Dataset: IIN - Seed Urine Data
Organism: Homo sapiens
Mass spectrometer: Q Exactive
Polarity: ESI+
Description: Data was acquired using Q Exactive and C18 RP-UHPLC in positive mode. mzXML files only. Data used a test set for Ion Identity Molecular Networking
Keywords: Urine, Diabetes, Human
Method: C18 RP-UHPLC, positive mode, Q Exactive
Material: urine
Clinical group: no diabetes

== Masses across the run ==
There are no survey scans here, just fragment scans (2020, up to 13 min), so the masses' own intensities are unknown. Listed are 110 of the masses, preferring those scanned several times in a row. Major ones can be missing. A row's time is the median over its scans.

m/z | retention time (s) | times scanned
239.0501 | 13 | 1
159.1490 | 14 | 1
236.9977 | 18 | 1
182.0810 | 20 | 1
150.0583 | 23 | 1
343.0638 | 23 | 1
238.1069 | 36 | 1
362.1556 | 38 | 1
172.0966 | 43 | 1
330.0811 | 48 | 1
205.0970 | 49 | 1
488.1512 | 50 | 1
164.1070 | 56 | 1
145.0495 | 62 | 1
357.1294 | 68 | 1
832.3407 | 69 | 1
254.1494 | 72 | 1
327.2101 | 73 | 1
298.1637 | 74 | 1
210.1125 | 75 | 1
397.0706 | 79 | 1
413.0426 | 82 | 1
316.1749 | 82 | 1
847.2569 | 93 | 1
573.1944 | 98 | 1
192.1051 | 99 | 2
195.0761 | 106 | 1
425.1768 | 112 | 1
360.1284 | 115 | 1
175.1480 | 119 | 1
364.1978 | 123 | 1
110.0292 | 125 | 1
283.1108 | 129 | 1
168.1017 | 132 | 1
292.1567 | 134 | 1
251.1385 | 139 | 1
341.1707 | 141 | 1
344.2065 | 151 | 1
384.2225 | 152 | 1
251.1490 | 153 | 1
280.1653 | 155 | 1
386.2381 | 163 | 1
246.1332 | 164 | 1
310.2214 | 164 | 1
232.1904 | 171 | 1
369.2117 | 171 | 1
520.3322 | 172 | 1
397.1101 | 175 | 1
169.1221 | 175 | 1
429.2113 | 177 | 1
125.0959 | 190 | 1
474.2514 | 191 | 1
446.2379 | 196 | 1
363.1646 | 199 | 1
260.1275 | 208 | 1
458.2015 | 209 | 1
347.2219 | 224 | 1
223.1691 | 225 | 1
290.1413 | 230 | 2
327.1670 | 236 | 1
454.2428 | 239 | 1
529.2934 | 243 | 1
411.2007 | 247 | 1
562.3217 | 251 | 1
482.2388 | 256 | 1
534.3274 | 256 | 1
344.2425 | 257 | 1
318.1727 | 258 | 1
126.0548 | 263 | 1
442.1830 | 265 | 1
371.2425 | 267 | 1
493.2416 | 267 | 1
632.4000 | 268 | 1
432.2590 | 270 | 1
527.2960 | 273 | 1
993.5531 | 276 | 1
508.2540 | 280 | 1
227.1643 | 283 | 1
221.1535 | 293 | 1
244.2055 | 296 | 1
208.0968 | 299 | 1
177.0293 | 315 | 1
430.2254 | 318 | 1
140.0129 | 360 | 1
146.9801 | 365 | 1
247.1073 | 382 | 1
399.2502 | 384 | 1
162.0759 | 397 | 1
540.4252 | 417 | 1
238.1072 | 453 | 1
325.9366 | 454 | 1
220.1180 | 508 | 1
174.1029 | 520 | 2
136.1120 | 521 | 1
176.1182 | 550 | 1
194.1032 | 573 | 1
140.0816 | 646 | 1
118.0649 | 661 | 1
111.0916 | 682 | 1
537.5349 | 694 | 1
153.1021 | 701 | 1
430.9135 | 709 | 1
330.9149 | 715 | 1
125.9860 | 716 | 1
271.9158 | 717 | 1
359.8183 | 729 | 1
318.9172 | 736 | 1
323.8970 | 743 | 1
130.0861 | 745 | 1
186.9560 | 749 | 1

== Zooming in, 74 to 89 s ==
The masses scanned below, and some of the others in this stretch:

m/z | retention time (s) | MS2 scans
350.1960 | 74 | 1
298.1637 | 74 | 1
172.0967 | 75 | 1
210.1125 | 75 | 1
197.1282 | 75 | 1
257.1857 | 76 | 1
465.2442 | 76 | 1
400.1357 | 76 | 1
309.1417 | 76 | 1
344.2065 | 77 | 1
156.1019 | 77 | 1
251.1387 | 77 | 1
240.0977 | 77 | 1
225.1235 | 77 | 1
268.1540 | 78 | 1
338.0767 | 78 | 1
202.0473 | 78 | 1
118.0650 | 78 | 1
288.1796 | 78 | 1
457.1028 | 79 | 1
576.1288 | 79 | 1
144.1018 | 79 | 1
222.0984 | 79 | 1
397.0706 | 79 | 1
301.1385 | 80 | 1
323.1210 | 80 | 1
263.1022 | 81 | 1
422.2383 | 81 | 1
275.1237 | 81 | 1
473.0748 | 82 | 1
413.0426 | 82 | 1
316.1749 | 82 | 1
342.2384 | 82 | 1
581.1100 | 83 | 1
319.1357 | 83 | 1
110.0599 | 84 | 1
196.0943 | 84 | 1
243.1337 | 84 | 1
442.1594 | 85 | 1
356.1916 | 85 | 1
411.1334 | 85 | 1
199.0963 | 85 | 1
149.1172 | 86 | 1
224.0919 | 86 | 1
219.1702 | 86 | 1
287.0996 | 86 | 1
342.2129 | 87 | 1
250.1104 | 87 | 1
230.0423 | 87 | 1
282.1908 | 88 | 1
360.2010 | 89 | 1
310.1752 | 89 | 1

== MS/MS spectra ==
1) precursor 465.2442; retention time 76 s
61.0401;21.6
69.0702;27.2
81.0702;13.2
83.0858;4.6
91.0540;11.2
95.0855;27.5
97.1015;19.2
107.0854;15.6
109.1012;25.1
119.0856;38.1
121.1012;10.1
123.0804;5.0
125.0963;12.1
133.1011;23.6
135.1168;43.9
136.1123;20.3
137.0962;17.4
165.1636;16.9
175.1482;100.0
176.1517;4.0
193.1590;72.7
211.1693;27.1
Small ions: 165.1636 C12H21+, 137.0962 C9H13O+, 136.1123 C9H14N+, 135.1168 C10H15+, 133.1011 C10H13+, 125.0963 C8H13O+, 123.0804 C8H11O+, 121.1012 C9H13+, 119.0856 C9H11+, 109.1012 C8H13+, 107.0854 C8H11+, 97.1015 C7H13+, 95.0855 C7H11+, 91.0540 C7H7+, 81.0702 C6H9+, 69.0702 C5H9+. Ranked ion formulas (unconfirmed): C20H37N2O10+ 0.33; C21H41N2O5S2+ 0.09. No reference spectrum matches.

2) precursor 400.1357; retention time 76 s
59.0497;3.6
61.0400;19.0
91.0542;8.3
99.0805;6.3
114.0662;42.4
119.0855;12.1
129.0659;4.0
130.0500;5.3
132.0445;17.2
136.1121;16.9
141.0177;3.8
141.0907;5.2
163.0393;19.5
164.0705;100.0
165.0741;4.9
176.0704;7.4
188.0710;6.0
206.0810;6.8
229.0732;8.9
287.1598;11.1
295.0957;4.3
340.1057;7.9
Small ions: 136.1121 C9H14N+, 130.0500 C5H8NO3+, 119.0855 C9H11+, 114.0662 C4H8N3O+, 99.0805 C6H11O+, 91.0542 C7H7+. No formula scored well. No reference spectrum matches.

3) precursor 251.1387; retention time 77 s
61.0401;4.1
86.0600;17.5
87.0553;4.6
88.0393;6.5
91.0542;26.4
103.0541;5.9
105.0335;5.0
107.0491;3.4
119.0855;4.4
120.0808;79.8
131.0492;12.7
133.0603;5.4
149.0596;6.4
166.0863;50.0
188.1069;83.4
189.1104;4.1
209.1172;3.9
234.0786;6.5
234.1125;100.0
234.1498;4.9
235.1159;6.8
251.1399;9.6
C13H19N2O3+; most likely C13H18N2O3 as [M+H]+. No structure assigned.
Candidates for C13H18N2O3 [M+H]+, with the chance of each:
- 2-(4-aminobutanoylamino)-3-phenylpropanoic acid, NCCCC(=O)NC(Cc1ccccc1)C(=O)O (in silico), p=21%
- something else, p=79%
Peak formulas, by exact mass:
- 86.0600 C4H8NO+
- 87.0553 C3H7N2O+
- 88.0393 C3H6NO2+
- 91.0542 C7H7+
- 103.0541 C8H7+
- 105.0335 C7H5O+
- 119.0855 C9H11+
- 120.0808 C8H10N+
- 131.0492 C9H7O+
- 133.0603 C4H9N2O3+
- 149.0596 C9H9O2+
- 166.0863 C9H12NO2+ (loss of C4H7NO)
- 188.1069 C12H14NO+ (loss of CH5NO2)
- 234.1125 C13H16NO3+ (loss of NH3)
- 251.1399 precursor

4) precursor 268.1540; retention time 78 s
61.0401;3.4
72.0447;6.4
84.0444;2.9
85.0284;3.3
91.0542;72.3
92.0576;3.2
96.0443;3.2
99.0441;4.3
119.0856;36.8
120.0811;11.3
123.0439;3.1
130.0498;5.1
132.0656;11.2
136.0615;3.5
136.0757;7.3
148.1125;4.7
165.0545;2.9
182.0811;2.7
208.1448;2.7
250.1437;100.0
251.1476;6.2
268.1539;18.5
C14H22NO4+; most likely C14H21NO4 as [M+H]+. No structure assigned.
Peak formulas, by exact mass:
- 72.0447 C3H6NO+
- 91.0542 C7H7+
- 99.0441 C5H7O2+
- 119.0856 C9H11+
- 120.0811 C8H10N+
- 130.0498 C5H8NO3+
- 132.0656 C5H10NO3+
- 136.0757 C8H10NO+
- 148.1125 C10H14N+
- 250.1437 C14H20NO3+ (loss of H2O)
- 268.1539 precursor

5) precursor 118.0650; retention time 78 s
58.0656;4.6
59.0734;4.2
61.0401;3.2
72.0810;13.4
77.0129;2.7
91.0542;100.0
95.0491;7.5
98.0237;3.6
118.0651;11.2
Ion formula C8H8N+; adduct and structure open.
Peak formulas, by exact mass:
- 91.0542 C7H7+ (loss of HCN)
- 118.0651 precursor

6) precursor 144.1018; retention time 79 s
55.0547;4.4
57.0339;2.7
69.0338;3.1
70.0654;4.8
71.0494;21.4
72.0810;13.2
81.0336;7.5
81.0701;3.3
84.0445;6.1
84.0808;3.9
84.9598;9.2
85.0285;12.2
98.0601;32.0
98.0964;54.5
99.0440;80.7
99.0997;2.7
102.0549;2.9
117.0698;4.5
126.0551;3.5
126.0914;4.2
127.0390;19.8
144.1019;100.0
Ion formula C7H14NO2+; adduct and structure open.
Peak formulas, by exact mass:
- 55.0547 C4H7+ (loss of C3H7NO2)
- 70.0654 C4H8N+ (loss of C3H6O2)
- 71.0494 C4H7O+ (loss of C3H7NO)
- 72.0810 C4H10N+ (loss of C3H4O2)
- 81.0336 C5H5O+
- 81.0701 C6H9+ (loss of CH5NO2)
- 84.0445 C4H6NO+ (loss of C3H8O)
- 84.0808 C5H10N+ (loss of C2H4O2)
- 85.0285 C4H5O2+ (loss of C3H9N)
- 98.0601 C5H8NO+ (loss of C2H6O)
- 98.0964 C6H12N+ (loss of CH2O2)
- 99.0440 C5H7O2+ (loss of C2H7N)
- 126.0914 C7H12NO+ (loss of H2O)
- 144.1019 precursor

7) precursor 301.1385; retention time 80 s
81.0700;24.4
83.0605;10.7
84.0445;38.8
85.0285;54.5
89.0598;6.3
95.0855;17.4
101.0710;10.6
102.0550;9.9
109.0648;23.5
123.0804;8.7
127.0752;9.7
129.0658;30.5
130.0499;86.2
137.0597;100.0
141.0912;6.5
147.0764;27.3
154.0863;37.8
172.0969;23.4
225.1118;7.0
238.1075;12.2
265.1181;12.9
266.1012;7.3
C13H21N2O6+; most likely C13H20N2O6 as [M+H]+. No structure assigned.
Peak formulas, by exact mass:
- 81.0700 C6H9+
- 83.0605 C4H7N2+
- 84.0445 C4H6NO+
- 85.0285 C4H5O2+
- 89.0598 C4H9O2+
- 95.0855 C7H11+
- 101.0710 C4H9N2O+
- 102.0550 C4H8NO2+
- 109.0648 C7H9O+
- 123.0804 C8H11O+
- 127.0752 C7H11O2+
- 129.0658 C5H9N2O2+
- 130.0499 C5H8NO3+
- 137.0597 C8H9O2+
- 141.0912 C8H13O2+
- 147.0764 C5H11N2O3+
- 154.0863 C8H12NO2+
- 172.0969 C8H14NO3+
- 225.1118 C12H17O4+ (loss of CH4N2O2)
- 238.1075 C12H16NO4+ (loss of CH5NO2)
- 265.1181 C13H17N2O4+ (loss of 2 H2O)
- 266.1012 C13H16NO5+ (loss of H2O + NH3)

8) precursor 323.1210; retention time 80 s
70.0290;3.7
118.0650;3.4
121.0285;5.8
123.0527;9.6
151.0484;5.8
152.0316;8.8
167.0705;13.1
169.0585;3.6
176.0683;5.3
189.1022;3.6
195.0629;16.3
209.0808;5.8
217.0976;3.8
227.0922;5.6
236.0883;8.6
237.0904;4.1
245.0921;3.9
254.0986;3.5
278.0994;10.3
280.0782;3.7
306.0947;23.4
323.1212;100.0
Elutes with scan 7, and together they fit one molecule, C13H20N2O6, as [M+H]+ there and [M+Na]+ here. That would make the ion C13H20N2NaO6+.
Peak formulas, by exact mass:
- 70.0290 C3H4NO+
- 118.0650 C8H8N+
- 121.0285 C7H5O2+
- 123.0527 C4H8N2NaO+
- 151.0484 C5H8N2NaO2+
- 152.0316 C5H7NNaO3+
- 167.0705 C9H11O3+
- 169.0585 C5H10N2NaO3+
- 176.0683 C8H11NNaO2+
- 189.1022 C11H13N2O+
- 195.0629 C8H12NaO4+
- 209.0808 C11H13O4+
- 217.0976 C12H13N2O2+
- 227.0922 C11H15O5+ (loss of C2H5N2NaO)
- 236.0883 C10H15NNaO4+ (loss of C3H5NO2)
- 245.0921 C13H13N2O3+
- 254.0986 C10H17NNaO5+ (loss of C3H3NO)
- 278.0994 C12H17NNaO5+ (loss of CH3NO)
- 280.0782 C11H15NNaO6+ (loss of C2H5N)
- 306.0947 C13H17NNaO6+ (loss of NH3)
- 323.1212 precursor

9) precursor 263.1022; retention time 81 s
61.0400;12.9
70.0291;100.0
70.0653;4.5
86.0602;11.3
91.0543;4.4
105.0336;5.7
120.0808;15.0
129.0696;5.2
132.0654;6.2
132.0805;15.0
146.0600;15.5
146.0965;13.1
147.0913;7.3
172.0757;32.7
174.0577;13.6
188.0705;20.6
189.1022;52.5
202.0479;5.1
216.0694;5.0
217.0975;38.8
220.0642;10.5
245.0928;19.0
C13H15N2O4+; most likely C13H14N2O4 as [M+H]+. No structure assigned.
Candidates for C13H14N2O4 [M+H]+, with the chance of each:
- O=C(O)CC1NC(=O)C(Cc2ccccc2)NC1=O, p=24%
- 2-(3-amino-2,5-dioxopyrrolidin-1-yl)-3-phenylpropanoic acid, NC1CC(=O)N(C(Cc2ccccc2)C(=O)O)C1=O, p=4%
- 6-amino-3-benzyl-1,4-oxazocane-2,5,8-trione, NC1CC(=O)OC(=O)C(Cc2ccccc2)NC1=O, p=4%
- 5-benzyl-1-methyl-3,6-dioxopiperazine-2-carboxylic acid, CN1C(=O)C(Cc2ccccc2)NC(=O)C1C(=O)O, p=4%
- something else, p=64%
Peak formulas, by exact mass:
- 70.0291 C3H4NO+
- 70.0653 C4H8N+
- 86.0602 C4H8NO+
- 91.0543 C7H7+
- 105.0336 C7H5O+
- 120.0808 C8H10N+
- 129.0696 C10H9+
- 132.0654 C5H10NO3+
- 132.0805 C9H10N+
- 146.0600 C9H8NO+
- 146.0965 C10H12N+
- 147.0913 C9H11N2+
- 172.0757 C11H10NO+ (loss of C2H5NO3)
- 188.0705 C11H10NO2+ (loss of C2H5NO2)
- 189.1022 C11H13N2O+ (loss of C2H2O3)
- 217.0975 C12H13N2O2+ (loss of CH2O2)
- 245.0928 C13H13N2O3+ (loss of H2O)

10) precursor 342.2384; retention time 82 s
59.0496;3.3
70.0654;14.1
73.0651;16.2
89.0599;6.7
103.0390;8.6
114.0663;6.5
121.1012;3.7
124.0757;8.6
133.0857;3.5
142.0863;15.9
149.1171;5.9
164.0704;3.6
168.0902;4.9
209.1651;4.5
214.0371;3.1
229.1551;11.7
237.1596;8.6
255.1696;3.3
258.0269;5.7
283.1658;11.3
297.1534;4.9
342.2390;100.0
Mass differences fit C3H9N to 283.1658. Small ions: 149.1171 C7H17O3+, 142.0863 C7H12NO2+, 133.0857 C6H13O3+, 124.0757 C7H10NO+, 121.1012 C9H13+, 114.0663 C4H8N3O+, 103.0390 C4H7O3+, 89.0599 C4H9O2+, 73.0651 C4H9O+, 70.0654 C4H8N+, 59.0496 C3H7O+. Commonly read as 133.0857 (polyethylene glycol unit), 89.0599 (polyethylene glycol unit), 70.0654 (proline immonium), though other structures fit. Ranked ion formulas (unconfirmed): C17H32N3O4+ 0.39. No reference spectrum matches.

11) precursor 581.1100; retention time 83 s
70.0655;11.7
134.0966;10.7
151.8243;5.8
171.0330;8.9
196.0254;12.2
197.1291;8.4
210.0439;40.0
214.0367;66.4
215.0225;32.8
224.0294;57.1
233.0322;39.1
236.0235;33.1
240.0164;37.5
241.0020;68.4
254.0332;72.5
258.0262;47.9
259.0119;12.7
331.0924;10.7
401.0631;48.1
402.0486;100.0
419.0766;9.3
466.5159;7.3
Small ions: 134.0966 C9H12N+, 70.0655 C4H8N+. No formula scored well. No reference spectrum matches.

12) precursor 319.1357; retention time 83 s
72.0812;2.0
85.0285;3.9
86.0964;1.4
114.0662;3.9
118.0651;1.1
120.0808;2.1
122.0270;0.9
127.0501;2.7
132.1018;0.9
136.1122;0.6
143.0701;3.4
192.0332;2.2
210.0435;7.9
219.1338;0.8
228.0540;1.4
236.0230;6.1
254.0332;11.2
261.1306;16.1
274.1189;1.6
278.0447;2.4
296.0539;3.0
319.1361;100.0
Probably not a sample metabolite as such: calcium adduct ion, CaC12H27N2O3S+.

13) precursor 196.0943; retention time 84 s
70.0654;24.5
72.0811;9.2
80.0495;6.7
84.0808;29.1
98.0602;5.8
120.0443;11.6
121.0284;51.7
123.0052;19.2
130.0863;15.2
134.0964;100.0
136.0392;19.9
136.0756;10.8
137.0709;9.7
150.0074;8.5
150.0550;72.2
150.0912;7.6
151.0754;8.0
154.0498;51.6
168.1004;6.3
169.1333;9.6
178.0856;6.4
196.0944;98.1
Ion formula C8H15NNaO3+; adduct and structure open. This ion alone may not settle the call.

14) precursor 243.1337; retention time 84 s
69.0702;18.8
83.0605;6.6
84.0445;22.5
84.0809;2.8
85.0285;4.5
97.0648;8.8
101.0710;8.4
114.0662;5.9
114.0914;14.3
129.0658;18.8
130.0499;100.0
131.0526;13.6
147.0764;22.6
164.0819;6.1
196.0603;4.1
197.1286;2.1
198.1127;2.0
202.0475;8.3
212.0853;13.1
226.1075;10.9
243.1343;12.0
C11H19N2O4+; most likely C11H18N2O4 as [M+H]+. No structure assigned.
Peak formulas, by exact mass:
- 69.0702 C5H9+
- 83.0605 C4H7N2+
- 84.0445 C4H6NO+
- 85.0285 C4H5O2+
- 97.0648 C6H9O+
- 101.0710 C4H9N2O+
- 114.0914 C6H12NO+
- 129.0658 C5H9N2O2+
- 130.0499 C5H8NO3+
- 147.0764 C5H11N2O3+ (loss of C6H8O)
- 226.1075 C11H16NO4+ (loss of NH3)
- 243.1343 precursor

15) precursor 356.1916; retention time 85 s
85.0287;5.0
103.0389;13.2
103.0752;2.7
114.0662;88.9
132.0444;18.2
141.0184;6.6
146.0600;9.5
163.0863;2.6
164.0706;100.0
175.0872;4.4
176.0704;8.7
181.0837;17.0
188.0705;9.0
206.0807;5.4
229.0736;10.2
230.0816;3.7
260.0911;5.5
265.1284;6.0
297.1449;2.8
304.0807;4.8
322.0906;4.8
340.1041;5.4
Best ion formula, uncertain: C14H30NO9+. This scan alone may not settle the call.
Peak formulas, by exact mass:
- 85.0287 C4H5O2+
- 103.0389 C4H7O3+
- 141.0184 C6H5O4+
- 164.0706 C9H10NO2+
- 176.0704 C10H10NO2+
- 188.0705 C11H10NO2+
- 265.1284 C11H21O7+ (loss of C3H9NO2)

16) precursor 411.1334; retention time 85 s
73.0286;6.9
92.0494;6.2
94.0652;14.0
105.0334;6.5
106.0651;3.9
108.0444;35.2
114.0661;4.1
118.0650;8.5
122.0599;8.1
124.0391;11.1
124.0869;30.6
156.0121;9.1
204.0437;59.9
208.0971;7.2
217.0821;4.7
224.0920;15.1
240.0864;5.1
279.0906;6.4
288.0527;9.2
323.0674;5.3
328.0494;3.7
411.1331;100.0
C17H23N4O6S+; most likely C17H22N4O6S as [M+H]+. No structure assigned. Class: Benzene and substituted derivatives.
Candidates for C17H22N4O6S [M+H]+, with the chance of each:
- Cc1cc(C)nc(NS(=O)(=O)c2ccc(NC3OCC(O)C(O)C3O)cc2)n1 (in silico), p=22%
- something else, p=78%
Peak formulas, by exact mass:
- 73.0286 C3H5O2+
- 92.0494 C6H6N+
- 94.0652 C6H8N+
- 105.0334 C7H5O+
- 106.0651 C7H8N+
- 108.0444 C6H6NO+
- 114.0661 C4H8N3O+
- 118.0650 C8H8N+
- 122.0599 C7H8NO+
- 124.0391 C6H6NO2+
- 124.0869 C6H10N3+
- 156.0121 C6H6NO2S+
- 208.0971 C11H14NO3+
- 217.0821 C8H13N2O5+
- 224.0920 C11H14NO4+
- 240.0864 C11H14NO5+
- 279.0906 C12H15N4O2S+
- 288.0527 C11H14NO6S+
- 411.1331 precursor

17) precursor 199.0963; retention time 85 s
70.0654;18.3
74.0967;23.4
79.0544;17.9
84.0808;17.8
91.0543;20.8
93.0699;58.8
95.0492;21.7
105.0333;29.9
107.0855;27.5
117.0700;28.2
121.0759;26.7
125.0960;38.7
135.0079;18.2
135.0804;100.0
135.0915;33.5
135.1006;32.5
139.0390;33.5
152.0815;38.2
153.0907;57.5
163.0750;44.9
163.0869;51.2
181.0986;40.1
Mass differences fit 2 H2O to 163.0750, CH2O2 to 153.0907, CH2O2 + H2O to 135.0804, C2H2O3 to 125.0960. Small ions: 152.0815 C7H10N3O+, 139.0390 C7H7O3+, 135.0915 C8H11N2+, 135.0804 C9H11O+, 125.0960 C8H13O+, 121.0759 C7H9N2+, 107.0855 C8H11+, 95.0492 C6H7O+, 93.0699 C7H9+, 91.0543 C7H7+, 79.0544 C6H7+, 70.0654 C4H8N+. Commonly read as 91.0543 (benzyl or tropylium), 70.0654 (proline immonium), though other structures fit. No formula scored well. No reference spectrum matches.

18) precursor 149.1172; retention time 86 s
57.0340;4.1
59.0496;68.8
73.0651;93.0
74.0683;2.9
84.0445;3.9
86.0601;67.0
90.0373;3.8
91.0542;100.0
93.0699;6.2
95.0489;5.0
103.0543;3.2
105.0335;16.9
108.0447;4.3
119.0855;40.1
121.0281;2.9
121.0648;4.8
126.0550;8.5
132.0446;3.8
C7H17O3+; most likely C7H16O3 as [M+H]+. No structure assigned. Much of the strong signal is not assigned to this ion.

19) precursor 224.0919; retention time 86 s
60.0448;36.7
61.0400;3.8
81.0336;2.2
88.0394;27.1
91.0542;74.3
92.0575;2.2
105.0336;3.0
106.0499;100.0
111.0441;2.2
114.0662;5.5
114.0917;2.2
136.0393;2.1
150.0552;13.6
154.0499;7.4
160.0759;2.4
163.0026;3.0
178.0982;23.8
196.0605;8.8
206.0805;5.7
Level 3: C11H13NO4 | [M+H]+ | O=C(Cc1ccccc1)NC(CO)C(=O)O or isomer.
Peak formulas, by exact mass:
- 60.0448 C2H6NO+
- 88.0394 C3H6NO2+
- 91.0542 C7H7+
- 106.0499 C3H8NO3+
- 160.0759 C10H10NO+ (loss of CH2O2 + H2O)
- 206.0805 C11H12NO3+ (loss of H2O)

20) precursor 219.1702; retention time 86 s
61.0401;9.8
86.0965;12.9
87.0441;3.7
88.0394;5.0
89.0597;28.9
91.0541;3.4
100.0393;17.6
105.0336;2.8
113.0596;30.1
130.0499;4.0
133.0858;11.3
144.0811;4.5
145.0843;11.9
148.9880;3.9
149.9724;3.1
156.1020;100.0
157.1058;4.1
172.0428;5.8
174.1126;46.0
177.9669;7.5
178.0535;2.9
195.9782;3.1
C10H23N2O3+; most likely C10H19NO3 as [M+NH4]+. No structure assigned.
Peak formulas, by exact mass:
- 86.0965 C5H12N+
- 88.0394 C3H6NO2+
- 89.0597 C4H9O2+
- 100.0393 C4H6NO2+
- 113.0596 C6H9O2+
- 133.0858 C6H13O3+ (loss of C4H10N2)
- 156.1020 C8H14NO2+
- 174.1126 C8H16NO3+ (loss of C2H7N)

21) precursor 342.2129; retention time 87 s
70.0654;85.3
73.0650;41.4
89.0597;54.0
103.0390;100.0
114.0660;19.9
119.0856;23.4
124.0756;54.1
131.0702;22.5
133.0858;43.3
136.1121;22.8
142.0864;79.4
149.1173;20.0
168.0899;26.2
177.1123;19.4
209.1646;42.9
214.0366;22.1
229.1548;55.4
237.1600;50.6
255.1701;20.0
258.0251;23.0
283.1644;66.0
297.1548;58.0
Best ion formula, uncertain: C14H32NO8+. This scan alone may not settle the call.
Peak formulas, by exact mass:
- 73.0650 C4H9O+
- 89.0597 C4H9O2+
- 103.0390 C4H7O3+
- 119.0856 C9H11+
- 131.0702 C6H11O3+
- 133.0858 C6H13O3+
- 149.1173 C7H17O3+
- 177.1123 C8H17O4+
- 297.1548 C12H25O8+ (loss of C2H7N)

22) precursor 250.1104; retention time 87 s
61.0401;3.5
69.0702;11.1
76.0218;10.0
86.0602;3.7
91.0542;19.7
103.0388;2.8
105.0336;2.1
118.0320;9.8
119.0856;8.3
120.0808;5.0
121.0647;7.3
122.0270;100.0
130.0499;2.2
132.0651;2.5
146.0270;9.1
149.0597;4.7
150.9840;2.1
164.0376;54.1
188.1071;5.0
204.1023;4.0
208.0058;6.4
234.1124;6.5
C10H20NO4S+; most likely C10H19NO4S as [M+H]+. No structure assigned.
Candidates for C10H19NO4S [M+H]+, with the chance of each:
- N-acetylfelinine*, CC(=O)NC(CSC(C)(C)CCO)C(=O)O, p=18%
- something else, p=82%
Peak formulas, by exact mass:
- 69.0702 C5H9+
- 76.0218 C2H6NS+
- 91.0542 C7H7+
- 118.0320 C4H8NOS+
- 119.0856 C9H11+
- 120.0808 C8H10N+
- 121.0647 C8H9O+
- 122.0270 C3H8NO2S+
- 146.0270 C5H8NO2S+
- 149.0597 C9H9O2+
- 164.0376 C5H10NO3S+ (loss of C5H10O)

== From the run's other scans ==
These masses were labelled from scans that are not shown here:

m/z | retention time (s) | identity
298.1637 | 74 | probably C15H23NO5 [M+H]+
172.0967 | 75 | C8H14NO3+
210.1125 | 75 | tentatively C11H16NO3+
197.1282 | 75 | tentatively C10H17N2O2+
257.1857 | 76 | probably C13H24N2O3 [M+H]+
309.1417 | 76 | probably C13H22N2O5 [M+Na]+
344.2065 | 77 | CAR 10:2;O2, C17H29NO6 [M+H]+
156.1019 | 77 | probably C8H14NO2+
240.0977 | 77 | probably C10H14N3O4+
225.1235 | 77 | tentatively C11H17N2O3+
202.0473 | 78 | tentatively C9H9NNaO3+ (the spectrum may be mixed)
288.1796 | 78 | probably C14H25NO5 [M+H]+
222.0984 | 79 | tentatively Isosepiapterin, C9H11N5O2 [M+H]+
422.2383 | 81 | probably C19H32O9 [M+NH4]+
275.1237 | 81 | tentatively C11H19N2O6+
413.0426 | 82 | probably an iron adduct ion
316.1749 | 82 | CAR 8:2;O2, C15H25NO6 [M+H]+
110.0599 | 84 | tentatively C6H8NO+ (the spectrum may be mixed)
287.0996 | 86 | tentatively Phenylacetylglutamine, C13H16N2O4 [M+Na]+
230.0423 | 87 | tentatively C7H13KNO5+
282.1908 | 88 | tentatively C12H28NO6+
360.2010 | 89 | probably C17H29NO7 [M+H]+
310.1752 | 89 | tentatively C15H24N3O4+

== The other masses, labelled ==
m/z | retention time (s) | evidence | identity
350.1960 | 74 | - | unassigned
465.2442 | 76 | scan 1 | unassigned
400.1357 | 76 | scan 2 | unassigned
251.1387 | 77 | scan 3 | probably C13H18N2O3 [M+H]+
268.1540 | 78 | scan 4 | probably C14H21NO4 [M+H]+
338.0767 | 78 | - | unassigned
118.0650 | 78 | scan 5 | C8H8N+
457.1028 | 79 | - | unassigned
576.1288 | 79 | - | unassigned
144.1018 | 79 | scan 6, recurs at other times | C7H14NO2+ (perhaps background, or a peak's tail)
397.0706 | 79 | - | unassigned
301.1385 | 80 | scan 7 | probably C13H20N2O6 [M+H]+
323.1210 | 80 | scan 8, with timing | probably [M+Na]+ of the molecule that gives 301.1385 (C13H20N2O6)
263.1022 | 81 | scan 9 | probably C13H14N2O4 [M+H]+
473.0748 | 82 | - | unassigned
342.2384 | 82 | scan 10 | unassigned
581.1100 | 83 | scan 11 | unassigned
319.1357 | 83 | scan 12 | probably a calcium adduct ion
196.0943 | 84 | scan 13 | probably C8H15NNaO3+
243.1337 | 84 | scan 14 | probably C11H18N2O4 [M+H]+
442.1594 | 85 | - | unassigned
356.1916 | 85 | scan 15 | tentatively C14H30NO9+
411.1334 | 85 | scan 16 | probably C17H22N4O6S [M+H]+
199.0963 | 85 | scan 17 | unassigned
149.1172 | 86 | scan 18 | probably C7H16O3 [M+H]+ (the spectrum may be mixed)
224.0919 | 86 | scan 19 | tentatively O=C(Cc1ccccc1)NC(CO)C(=O)O or an isomer, C11H13NO4 [M+H]+
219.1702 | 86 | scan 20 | probably C10H19NO3 [M+NH4]+
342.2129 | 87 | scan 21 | tentatively C14H32NO8+
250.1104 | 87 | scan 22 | probably C10H19NO4S [M+H]+

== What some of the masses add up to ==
- At 80 s, 2 masses probably come from one molecule, C13H20N2O6: 301.1385 [M+H]+ and 323.1210 [M+Na]+.